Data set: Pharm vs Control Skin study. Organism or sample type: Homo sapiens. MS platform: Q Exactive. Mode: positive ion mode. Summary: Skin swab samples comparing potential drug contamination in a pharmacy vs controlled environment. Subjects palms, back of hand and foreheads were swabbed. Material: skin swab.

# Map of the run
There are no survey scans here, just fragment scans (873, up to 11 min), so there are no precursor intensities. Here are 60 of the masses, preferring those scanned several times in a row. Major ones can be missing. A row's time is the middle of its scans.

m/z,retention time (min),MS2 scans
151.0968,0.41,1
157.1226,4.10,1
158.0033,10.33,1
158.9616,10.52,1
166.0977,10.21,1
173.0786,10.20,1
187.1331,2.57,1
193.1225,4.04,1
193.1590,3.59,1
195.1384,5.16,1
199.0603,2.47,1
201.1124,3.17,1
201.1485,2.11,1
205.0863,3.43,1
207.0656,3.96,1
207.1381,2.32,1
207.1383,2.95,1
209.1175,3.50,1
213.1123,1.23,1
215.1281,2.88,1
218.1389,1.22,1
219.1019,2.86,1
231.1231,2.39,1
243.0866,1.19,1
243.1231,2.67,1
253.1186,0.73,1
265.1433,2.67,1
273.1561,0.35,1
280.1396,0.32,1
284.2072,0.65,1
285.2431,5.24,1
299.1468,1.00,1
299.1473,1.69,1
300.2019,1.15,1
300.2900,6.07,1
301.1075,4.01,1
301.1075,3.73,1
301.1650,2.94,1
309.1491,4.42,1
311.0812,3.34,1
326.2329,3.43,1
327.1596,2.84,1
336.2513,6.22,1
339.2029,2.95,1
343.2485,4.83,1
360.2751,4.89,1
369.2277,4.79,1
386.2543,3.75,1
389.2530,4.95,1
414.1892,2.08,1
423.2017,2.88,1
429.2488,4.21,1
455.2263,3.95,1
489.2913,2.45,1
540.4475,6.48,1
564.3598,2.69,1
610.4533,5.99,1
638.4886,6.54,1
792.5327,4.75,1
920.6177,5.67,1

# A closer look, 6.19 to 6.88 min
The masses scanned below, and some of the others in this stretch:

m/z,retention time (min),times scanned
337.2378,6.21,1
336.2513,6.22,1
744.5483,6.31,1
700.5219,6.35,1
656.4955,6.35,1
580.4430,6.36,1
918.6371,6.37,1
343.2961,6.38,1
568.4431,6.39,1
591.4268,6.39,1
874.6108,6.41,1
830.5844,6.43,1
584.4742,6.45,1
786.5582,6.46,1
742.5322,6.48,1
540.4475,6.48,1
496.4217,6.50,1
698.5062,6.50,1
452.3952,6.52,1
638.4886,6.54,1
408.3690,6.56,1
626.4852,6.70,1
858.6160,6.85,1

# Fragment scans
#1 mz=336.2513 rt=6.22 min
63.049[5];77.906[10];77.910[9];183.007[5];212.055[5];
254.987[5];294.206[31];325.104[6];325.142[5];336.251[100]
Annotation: Neutral losses: C3H6 to 294.206. Ion formula C18H35NNaO3+; adduct and structure open. Another ion of the same compound would help confirm this.

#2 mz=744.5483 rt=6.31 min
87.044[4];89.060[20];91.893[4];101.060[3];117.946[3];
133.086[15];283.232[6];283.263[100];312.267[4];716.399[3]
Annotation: C37H78NO13+; most likely C37H74O13 as [M+NH4]+. No structure assigned. This scan alone may not settle the call.
Chance of each structure for C37H74O13 [M+NH4]+: CCCCCCCCCCCCCCC(=O)OCCOCCOCCOCCOCCOCCOCCOCCOCCOCCOCCO (in silico), p=0.16; none of these, p=0.84

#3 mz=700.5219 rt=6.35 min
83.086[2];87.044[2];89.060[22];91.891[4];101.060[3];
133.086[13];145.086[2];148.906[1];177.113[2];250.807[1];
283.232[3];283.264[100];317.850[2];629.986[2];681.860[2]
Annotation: C35H74NO12+; most likely C35H70O12 as [M+NH4]+. No structure assigned. This scan alone may not settle the call.
Chance of each structure for C35H70O12 [M+NH4]+: CCCCCCCCCCCCCCC(=O)OCCOCCOCCOCCOCCOCCOCCOCCOCCOCCO (in silico), p=0.13; none of these, p=0.87

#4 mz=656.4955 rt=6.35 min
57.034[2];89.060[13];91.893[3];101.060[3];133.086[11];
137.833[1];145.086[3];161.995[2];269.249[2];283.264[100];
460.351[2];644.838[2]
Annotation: C33H70NO11+; most likely C33H66O11 as [M+NH4]+. No structure assigned. This scan alone may not settle the call.
Chance of each structure for C33H66O11 [M+NH4]+: CCCCCCCCCCCCCCC(=O)OCCOCCOCCOCCOCCOCCOCCOCCOCCO (in silico), p=0.13; CC(C)CCCCCCCCCCCC(=O)OCCOCCOCCOCCOCCOCCOCCOCCOCCO (in silico), p=0.03; none of these, p=0.84

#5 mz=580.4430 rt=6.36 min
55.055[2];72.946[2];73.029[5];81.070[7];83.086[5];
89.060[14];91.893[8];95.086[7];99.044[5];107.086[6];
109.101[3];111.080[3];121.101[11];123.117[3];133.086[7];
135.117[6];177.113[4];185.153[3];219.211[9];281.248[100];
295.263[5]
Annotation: Fragments: 281.248 C18H33O2+, 219.211 C16H27+, 121.101 C9H13+, 95.086 C7H11+, 89.060 C4H9O2+, 81.070 C6H9+. C30H62NO9+; most likely C30H58O9 as [M+NH4]+. No structure assigned.
Chance of each structure for C30H58O9 [M+NH4]+: CCCCCCC=CCCCCCCCC(=O)OCCOCCOCCOCCOCCOCCOCCO (in silico), p=0.20; none of these, p=0.80

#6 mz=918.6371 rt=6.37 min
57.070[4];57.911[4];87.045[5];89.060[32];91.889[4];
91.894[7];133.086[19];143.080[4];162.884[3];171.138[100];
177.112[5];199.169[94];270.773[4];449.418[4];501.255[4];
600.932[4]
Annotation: Fragments with one fitting formula: 171.138 C10H19O2+, 133.086 C6H13O3+, 89.060 C4H9O2+, 87.045 C4H7O2+. Formula: undetermined. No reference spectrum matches.

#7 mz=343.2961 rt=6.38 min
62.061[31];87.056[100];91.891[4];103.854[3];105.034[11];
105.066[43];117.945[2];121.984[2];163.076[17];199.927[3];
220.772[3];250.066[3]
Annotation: Assigned product ions: 163.076 C10H11O2+, 105.066 C3H9N2O2+, 105.034 C7H5O+, 87.056 C3H7N2O+, 62.061 C2H8NO+. Ion formula C19H39N2O3+; adduct and structure open.

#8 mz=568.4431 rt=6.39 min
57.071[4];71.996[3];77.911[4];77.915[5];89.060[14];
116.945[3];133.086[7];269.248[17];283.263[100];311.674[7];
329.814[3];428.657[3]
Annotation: Tentative formulas, best first: C29H62NO9+, score 0.67. Assuming C29H62NO9+: fragment formulas: 283.263 C18H35O2+, 269.248 C17H33O2+. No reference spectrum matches.

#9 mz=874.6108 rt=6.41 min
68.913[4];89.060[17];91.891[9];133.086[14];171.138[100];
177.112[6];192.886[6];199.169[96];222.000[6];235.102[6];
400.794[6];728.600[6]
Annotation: Fragments with one fitting formula: 171.138 C10H19O2+, 133.086 C6H13O3+, 89.060 C4H9O2+. Formula: undetermined. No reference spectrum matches.

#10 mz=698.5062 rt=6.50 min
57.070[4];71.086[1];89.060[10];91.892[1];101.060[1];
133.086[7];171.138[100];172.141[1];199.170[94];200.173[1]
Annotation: Fragments with one fitting formula: 171.138 C10H19O2+, 133.086 C6H13O3+, 89.060 C4H9O2+. Tentative formulas, best first: C35H72NO12+, score 0.66. The first would be C35H68O12 as [M+NH4]+. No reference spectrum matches.

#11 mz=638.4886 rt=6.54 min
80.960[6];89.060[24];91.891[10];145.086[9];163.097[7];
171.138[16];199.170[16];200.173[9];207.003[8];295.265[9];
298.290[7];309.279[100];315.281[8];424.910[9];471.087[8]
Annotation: Fragments with one fitting formula: 163.097 C7H15O4+, 145.086 C7H13O3+, 89.060 C4H9O2+. Formula: undetermined. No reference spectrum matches.

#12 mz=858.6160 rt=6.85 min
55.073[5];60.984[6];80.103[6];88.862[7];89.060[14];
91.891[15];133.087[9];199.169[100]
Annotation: Fragments with one fitting formula: 133.087 C6H13O3+, 89.060 C4H9O2+. Formula: undetermined. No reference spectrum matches.

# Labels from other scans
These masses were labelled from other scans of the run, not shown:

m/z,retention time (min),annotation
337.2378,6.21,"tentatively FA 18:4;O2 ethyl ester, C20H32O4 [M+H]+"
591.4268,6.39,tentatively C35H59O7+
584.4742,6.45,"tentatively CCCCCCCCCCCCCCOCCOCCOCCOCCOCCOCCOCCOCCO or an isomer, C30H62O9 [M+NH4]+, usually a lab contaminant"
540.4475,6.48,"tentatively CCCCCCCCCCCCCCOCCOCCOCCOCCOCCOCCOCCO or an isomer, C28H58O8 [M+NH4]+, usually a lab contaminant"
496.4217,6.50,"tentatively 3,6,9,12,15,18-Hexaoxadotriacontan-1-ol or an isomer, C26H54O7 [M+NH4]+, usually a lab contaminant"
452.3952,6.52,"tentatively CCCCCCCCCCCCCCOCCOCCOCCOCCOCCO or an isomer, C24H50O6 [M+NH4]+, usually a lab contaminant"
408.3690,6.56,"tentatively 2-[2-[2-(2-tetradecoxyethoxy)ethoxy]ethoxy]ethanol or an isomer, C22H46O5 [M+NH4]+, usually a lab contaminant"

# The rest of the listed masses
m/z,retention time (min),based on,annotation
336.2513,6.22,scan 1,probably C18H35NNaO3+
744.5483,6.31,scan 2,probably C37H74O13 [M+NH4]+
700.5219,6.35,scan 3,probably C35H70O12 [M+NH4]+
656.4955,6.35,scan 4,probably C33H66O11 [M+NH4]+
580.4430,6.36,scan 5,probably C30H58O9 [M+NH4]+
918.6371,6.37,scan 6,unknown
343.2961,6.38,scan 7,C19H39N2O3+
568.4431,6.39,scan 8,unknown
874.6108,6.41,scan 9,unknown
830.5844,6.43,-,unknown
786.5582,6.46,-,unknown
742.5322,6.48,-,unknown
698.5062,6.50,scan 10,unknown
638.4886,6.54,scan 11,unknown
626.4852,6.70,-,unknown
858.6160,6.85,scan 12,unknown